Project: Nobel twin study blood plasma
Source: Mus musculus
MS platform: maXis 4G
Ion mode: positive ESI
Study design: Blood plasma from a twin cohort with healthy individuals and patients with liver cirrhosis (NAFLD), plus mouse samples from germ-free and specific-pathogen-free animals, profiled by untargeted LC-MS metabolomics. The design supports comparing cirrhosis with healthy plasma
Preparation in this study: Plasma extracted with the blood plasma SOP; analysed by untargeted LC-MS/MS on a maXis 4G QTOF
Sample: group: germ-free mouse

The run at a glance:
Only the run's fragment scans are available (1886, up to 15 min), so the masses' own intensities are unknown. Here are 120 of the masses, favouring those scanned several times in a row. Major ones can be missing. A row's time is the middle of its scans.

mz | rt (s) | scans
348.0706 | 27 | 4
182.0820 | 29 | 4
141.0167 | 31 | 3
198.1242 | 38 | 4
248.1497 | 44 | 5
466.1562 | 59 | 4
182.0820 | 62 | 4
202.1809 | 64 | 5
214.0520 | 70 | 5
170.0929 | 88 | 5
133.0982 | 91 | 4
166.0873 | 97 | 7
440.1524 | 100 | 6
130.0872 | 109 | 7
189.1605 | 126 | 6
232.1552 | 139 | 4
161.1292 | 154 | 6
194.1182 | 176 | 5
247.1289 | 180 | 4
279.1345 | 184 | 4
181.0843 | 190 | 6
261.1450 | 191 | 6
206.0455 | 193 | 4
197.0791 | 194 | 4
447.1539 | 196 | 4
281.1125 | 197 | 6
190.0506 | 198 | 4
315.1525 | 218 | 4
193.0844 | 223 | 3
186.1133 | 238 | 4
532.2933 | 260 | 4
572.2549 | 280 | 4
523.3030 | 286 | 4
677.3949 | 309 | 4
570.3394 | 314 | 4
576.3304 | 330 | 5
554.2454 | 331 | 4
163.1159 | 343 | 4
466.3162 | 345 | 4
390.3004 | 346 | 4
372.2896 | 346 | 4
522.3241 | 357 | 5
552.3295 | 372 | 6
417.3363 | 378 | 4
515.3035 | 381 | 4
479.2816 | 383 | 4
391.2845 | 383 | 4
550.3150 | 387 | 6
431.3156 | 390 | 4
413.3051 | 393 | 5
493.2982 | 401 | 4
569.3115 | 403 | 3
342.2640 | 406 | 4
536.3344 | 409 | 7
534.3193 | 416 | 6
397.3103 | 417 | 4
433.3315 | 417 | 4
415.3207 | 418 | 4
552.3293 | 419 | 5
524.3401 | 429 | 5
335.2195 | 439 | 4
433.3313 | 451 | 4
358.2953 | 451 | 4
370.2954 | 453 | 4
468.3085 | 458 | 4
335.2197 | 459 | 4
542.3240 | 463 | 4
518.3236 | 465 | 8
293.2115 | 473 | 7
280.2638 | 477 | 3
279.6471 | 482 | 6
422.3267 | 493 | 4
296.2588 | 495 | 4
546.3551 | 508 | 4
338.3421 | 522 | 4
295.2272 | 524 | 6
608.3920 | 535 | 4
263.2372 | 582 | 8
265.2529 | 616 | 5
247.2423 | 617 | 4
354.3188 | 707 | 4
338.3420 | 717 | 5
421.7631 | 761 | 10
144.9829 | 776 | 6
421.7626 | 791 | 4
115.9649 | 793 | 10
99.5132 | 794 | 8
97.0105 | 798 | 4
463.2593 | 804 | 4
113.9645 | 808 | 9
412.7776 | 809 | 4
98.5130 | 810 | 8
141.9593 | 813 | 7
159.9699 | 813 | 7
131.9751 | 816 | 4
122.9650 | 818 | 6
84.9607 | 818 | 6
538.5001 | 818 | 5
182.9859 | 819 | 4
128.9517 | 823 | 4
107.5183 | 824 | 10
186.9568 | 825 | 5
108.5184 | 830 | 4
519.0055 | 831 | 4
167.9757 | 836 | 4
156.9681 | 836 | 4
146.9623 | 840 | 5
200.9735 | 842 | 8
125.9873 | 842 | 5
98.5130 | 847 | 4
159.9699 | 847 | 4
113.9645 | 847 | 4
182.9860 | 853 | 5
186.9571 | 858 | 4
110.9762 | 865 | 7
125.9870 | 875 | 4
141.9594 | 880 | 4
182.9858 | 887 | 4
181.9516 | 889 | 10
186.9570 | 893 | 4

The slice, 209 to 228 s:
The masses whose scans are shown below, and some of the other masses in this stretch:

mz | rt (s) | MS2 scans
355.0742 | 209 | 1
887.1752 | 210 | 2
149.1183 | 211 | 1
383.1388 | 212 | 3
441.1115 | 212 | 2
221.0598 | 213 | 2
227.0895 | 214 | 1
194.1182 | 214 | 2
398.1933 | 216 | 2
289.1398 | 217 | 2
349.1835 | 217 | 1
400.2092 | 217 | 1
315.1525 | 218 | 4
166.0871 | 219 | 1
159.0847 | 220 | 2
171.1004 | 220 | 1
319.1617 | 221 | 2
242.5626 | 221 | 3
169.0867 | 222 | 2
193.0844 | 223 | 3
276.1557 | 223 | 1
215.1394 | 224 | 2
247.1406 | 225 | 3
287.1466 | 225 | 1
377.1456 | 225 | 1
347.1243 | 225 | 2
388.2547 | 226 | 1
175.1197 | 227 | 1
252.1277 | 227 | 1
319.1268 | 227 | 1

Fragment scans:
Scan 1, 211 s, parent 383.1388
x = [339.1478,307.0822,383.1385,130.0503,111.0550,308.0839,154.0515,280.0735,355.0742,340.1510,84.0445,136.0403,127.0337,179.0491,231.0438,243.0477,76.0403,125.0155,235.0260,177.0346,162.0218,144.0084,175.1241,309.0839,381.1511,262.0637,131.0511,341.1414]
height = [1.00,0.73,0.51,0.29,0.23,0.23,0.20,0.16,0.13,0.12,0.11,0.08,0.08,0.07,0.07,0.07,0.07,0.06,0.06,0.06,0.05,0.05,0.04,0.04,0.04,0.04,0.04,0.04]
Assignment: Fragments with one fitting formula: 154.0515 C7H8NO3+, 130.0503 C5H8NO3+, 111.0550 C5H7N2O+, 84.0445 C4H6NO+, 76.0403 C2H6NO2+. No confident formula. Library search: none.

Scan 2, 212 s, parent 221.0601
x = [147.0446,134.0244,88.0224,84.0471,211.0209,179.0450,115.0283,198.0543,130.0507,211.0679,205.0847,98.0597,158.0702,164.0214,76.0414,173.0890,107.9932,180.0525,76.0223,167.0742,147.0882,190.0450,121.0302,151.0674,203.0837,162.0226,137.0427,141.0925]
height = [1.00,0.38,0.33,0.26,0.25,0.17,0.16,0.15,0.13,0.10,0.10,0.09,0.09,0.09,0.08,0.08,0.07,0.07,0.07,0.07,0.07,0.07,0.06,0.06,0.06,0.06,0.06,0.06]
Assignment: Fragments with one fitting formula: 141.0925 C8H13O2+, 130.0507 C5H8NO3+. No confident formula. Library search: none.

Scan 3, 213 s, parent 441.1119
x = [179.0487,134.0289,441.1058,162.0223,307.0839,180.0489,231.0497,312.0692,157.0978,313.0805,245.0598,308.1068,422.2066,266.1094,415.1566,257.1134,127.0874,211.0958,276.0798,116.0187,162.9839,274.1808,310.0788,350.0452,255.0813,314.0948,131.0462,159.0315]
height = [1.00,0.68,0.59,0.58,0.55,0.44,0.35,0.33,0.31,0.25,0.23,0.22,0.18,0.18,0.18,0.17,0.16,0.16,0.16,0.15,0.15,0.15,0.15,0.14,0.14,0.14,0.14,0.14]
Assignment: Fragments with one fitting formula: 127.0874 C6H11N2O+. No confident formula. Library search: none.

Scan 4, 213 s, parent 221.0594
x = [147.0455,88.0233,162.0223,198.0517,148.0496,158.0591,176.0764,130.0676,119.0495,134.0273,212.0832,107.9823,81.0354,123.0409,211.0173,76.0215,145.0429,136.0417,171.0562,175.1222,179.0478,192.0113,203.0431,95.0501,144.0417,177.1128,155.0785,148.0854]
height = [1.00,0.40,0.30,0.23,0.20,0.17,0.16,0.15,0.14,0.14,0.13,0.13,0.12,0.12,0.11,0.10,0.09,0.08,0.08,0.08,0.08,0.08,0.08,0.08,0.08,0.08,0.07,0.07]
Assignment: Fragments with one fitting formula: 95.0501 C6H7O+. No confident formula. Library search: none.

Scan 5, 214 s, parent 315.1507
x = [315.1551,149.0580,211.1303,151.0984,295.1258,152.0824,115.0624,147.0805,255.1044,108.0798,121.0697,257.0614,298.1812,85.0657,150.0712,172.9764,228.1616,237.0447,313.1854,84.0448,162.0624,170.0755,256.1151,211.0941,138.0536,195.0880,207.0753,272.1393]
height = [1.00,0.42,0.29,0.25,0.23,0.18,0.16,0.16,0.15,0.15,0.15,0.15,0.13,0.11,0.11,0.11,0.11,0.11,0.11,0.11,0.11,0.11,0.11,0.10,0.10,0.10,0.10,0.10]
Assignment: Fragments with one fitting formula: 152.0824 C7H10N3O+, 85.0657 C5H9O+, 84.0448 C4H6NO+. Possible markers: 84.0448 (glutamate or glutamine fragment). No confident formula. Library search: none.

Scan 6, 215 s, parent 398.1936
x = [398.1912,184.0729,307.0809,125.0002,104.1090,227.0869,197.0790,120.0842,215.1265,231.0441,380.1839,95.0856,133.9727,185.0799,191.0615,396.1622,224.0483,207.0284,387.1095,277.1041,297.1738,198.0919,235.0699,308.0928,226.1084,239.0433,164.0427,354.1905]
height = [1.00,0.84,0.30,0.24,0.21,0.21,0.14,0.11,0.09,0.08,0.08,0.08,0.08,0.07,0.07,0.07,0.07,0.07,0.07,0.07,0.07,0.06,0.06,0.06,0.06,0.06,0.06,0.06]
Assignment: Fragments with one fitting formula: 95.0856 C7H11+. No confident formula. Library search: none.

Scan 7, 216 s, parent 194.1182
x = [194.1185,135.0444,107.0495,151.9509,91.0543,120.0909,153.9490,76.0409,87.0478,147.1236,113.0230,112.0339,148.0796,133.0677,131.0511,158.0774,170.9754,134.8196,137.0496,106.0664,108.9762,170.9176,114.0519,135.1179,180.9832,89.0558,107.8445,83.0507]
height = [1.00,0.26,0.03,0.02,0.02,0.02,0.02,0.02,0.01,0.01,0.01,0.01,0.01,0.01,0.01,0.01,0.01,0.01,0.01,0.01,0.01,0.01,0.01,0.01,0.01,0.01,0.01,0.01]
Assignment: The ion is C11H16NO2+.
Annotated peaks:
  m/z 194.1185 C11H16NO2+ precursor
  m/z 135.0444 C8H7O2+
  m/z 107.0495 C7H7O+
  m/z 91.0543 C7H7+

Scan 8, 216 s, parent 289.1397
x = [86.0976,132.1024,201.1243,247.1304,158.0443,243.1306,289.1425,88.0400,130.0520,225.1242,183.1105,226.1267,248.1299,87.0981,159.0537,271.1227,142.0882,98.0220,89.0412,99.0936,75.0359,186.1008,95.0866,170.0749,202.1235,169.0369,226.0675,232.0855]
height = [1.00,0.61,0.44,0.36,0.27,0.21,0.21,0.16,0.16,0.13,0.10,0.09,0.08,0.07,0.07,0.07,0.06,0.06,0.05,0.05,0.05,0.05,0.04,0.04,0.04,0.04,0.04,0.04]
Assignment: Likely formula C12H20N2O6 ([M+H]+, ion C12H21N2O6+). Class: Carboxylic acids and derivatives.
Annotated peaks:
  m/z 289.1425 C12H21N2O6+ precursor
  m/z 247.1304 C10H19N2O5+
  m/z 225.1242 C11H17N2O3+
  m/z 201.1243 C9H17N2O3+
  m/z 132.1024 C6H14NO2+
  m/z 95.0866 C7H11+
  m/z 88.0400 C3H6NO2+
  m/z 86.0976 C5H12N+

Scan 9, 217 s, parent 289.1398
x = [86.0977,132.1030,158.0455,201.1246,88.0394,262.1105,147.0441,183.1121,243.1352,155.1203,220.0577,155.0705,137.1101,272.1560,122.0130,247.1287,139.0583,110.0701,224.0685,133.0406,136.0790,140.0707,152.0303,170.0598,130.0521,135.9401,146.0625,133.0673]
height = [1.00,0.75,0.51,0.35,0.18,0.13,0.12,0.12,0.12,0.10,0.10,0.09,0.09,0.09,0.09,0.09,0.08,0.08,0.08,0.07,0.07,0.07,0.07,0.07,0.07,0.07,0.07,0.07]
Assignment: Mass differences fit CH2O2 to 243.1352. Fragments with one fitting formula: 132.1030 C6H14NO2+, 88.0394 C3H6NO2+, 86.0977 C5H12N+. Possible markers: 86.0977 (leucine or isoleucine immonium). No confident formula. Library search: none.

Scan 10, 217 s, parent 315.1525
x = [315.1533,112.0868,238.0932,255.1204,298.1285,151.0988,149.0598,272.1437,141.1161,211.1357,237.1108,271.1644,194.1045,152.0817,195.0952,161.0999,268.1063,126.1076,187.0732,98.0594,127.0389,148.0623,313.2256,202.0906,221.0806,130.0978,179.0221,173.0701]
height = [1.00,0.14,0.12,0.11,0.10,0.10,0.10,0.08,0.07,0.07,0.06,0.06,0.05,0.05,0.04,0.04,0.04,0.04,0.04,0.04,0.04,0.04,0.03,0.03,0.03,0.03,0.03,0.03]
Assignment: Tentative composition C12H24N2NaO6+. Another ion of the same compound would help confirm this.
Annotated peaks:
  m/z 315.1533 C12H24N2NaO6+ precursor
  m/z 298.1285 C12H21NNaO6+
  m/z 271.1644 C11H24N2NaO4+
  m/z 255.1204 C11H20NaO5+
  m/z 194.1045 C7H16NO5+
  m/z 149.0598 C9H9O2+
  m/z 148.0623 C5H10NO4+
  m/z 127.0389 C6H7O3+

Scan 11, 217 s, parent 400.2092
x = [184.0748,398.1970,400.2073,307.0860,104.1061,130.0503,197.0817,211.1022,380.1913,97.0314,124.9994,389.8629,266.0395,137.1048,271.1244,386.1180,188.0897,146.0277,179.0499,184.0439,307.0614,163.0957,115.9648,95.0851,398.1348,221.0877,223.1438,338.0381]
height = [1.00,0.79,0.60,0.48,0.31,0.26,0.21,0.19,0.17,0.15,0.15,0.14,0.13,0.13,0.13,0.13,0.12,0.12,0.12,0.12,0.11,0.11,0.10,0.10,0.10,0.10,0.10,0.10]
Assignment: Fragments with one fitting formula: 130.0503 C5H8NO3+. No confident formula. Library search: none.

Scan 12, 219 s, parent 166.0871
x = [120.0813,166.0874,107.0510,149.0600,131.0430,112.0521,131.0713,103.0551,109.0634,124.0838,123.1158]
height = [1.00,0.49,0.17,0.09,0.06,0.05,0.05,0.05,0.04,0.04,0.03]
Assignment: The ion is C9H12NO2+.
Annotated peaks:
  m/z 166.0874 C9H12NO2+ precursor
  m/z 149.0600 C9H9O2+
  m/z 120.0813 C8H10N+
  m/z 103.0551 C8H7+

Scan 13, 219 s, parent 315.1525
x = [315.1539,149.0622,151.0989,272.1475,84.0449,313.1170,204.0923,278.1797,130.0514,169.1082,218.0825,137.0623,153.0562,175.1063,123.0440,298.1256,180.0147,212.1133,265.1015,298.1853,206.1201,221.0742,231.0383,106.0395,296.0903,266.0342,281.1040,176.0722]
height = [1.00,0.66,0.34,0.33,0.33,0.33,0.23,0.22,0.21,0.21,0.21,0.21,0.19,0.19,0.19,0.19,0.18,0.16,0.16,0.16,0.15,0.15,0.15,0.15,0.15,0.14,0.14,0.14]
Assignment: Mass differences fit HNCO to 272.1475. Fragments with one fitting formula: 130.0514 C5H8NO3+, 84.0449 C4H6NO+. Possible markers: 84.0449 (glutamate or glutamine fragment). No confident formula. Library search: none.

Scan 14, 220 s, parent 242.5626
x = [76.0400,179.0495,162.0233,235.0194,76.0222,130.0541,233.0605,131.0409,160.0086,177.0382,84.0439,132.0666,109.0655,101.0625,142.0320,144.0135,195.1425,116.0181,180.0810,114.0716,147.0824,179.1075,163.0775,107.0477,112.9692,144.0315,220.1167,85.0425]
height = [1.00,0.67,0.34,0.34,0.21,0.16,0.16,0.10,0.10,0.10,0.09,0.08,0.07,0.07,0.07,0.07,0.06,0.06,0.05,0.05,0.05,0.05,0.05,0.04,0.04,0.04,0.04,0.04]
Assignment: No confident formula. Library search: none.

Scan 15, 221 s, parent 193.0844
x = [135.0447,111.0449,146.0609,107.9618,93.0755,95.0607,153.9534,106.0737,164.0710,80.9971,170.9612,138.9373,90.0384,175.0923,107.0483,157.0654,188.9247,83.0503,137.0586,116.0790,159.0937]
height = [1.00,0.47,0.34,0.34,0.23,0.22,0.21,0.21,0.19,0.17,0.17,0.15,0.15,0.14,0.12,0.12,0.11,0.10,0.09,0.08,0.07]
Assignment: Reads as inorganic or metal-containing ion. A better scan would help confirm this.

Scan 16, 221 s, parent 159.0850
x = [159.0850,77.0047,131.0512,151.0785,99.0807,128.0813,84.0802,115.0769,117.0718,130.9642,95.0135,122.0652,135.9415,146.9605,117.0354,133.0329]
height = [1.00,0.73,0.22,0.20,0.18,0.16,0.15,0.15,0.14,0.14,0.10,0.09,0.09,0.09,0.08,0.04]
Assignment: No confident formula. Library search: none.

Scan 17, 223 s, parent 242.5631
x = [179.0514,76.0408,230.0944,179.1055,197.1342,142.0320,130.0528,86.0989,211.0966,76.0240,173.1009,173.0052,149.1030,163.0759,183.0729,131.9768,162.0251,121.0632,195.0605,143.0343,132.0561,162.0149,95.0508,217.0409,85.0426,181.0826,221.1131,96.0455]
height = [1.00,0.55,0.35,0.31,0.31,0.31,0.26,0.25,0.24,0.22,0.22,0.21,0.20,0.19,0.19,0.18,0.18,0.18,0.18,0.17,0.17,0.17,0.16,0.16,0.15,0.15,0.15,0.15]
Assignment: No confident formula. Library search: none.

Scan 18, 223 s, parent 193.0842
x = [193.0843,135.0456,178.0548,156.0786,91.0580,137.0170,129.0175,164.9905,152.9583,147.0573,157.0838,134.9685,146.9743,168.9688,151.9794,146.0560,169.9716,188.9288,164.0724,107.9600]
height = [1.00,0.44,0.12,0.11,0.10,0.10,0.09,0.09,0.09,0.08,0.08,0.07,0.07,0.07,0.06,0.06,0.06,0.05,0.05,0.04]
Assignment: Reads as inorganic or metal-containing ion. A better scan would help confirm this.

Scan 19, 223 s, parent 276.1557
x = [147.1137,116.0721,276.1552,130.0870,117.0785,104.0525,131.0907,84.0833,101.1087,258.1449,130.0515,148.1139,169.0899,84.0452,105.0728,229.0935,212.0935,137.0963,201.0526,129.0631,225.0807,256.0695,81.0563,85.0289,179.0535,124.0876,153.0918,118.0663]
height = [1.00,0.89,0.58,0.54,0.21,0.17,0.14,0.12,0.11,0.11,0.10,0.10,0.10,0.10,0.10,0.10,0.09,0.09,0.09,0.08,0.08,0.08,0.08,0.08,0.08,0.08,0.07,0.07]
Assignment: Likely formula C11H21N3O5 ([M+H]+, ion C11H22N3O5+).
Annotated peaks:
  m/z 276.1552 C11H22N3O5+ precursor
  m/z 258.1449 C11H20N3O4+
  m/z 212.0935 C10H14NO4+
  m/z 153.0918 C9H13O2+
  m/z 147.1137 C6H15N2O2+
  m/z 137.0963 C9H13O+
  m/z 130.0870 C6H12NO2+
  m/z 130.0515 C5H8NO3+
  m/z 124.0876 C6H10N3+
  m/z 118.0663 C8H8N+
  m/z 116.0721 C5H10NO2+
  m/z 101.1087 C5H13N2+
  m/z 85.0289 C4H5O2+
  m/z 84.0452 C4H6NO+
Chance of each structure for C11H21N3O5 [M+H]+:
  gamma-Glutamyllysine, NCCCCC(NC(=O)CCC(N)C(=O)O)C(=O)O, p=22%
  NC(CCCCNC(=O)CCC(N)C(=O)O)C(=O)O, p=20%
  H-Glu-Lys-OH, NCCCCC(NC(=O)C(N)CCC(=O)O)C(=O)O, p=6%
  not listed, p=52%

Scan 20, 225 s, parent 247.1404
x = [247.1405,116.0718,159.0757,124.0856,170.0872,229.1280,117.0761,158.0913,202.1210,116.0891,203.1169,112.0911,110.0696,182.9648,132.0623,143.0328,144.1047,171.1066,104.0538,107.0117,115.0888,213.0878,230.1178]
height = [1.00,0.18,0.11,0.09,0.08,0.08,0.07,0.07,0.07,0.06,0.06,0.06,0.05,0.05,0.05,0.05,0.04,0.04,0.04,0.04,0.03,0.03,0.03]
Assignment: Mass differences fit CH3NO to 202.1210. Fragments with one fitting formula: 116.0718 C5H10NO2+. No confident formula. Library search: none.

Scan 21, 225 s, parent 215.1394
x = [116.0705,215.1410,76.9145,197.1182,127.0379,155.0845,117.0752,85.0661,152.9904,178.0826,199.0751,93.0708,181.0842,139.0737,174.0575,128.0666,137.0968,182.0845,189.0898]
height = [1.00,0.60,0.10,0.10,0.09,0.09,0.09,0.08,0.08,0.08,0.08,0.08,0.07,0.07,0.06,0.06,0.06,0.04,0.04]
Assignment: Tentative composition C10H19N2O3+. A better scan would help confirm this.
Annotated peaks:
  m/z 215.1410 C10H19N2O3+ precursor
  m/z 137.0968 C9H13O+
  m/z 116.0705 C5H10NO2+
  m/z 93.0708 C7H9+
  m/z 85.0661 C5H9O+
Chance of each structure for C10H18N2O3 [M+H]+:
  Valylproline, CC(C)C(N)C(=O)N1CCCC1C(=O)O, p=13%
  not listed, p=87%

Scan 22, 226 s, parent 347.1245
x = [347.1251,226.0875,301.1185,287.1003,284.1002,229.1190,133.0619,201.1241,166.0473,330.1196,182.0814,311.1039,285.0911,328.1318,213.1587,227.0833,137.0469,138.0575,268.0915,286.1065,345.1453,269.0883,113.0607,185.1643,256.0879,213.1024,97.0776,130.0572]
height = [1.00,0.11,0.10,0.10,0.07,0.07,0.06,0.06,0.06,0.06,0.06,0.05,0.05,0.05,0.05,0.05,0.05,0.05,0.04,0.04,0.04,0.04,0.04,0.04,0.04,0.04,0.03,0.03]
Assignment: Tentative composition C17H19N2O6+.

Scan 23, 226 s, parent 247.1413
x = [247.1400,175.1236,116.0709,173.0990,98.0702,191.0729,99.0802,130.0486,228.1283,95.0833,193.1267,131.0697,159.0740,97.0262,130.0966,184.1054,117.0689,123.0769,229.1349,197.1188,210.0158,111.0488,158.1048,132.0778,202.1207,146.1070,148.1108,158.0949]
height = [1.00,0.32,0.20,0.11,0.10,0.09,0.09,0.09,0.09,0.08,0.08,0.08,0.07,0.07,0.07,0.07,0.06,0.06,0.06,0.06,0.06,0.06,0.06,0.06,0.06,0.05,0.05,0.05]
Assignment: Mass differences fit CH3NO to 202.1207. Fragments with one fitting formula: 116.0709 C5H10NO2+. No confident formula. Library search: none.

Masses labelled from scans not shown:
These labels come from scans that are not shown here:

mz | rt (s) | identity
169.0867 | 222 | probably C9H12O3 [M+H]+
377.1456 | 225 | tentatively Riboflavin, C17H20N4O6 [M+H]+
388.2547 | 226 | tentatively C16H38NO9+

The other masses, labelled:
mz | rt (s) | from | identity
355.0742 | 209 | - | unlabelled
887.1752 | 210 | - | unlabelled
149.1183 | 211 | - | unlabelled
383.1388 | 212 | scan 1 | unlabelled
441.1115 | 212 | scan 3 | unlabelled
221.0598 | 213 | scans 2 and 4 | unlabelled
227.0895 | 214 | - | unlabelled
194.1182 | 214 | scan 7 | C11H16NO2+
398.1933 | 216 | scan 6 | unlabelled
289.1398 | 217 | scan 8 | probably C12H20N2O6 [M+H]+
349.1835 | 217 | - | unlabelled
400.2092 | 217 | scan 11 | unlabelled
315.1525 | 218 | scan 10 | tentatively C12H24N2NaO6+
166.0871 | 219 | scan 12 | C9H12NO2+
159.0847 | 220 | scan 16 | unlabelled
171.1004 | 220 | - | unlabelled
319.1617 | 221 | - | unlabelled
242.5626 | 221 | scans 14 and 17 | unlabelled
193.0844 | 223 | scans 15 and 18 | probably an inorganic or metal-containing ion
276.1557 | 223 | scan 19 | probably C11H21N3O5 [M+H]+
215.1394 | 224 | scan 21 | tentatively C10H19N2O3+
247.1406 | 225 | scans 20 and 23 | unlabelled
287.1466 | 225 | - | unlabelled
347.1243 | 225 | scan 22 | tentatively C17H19N2O6+
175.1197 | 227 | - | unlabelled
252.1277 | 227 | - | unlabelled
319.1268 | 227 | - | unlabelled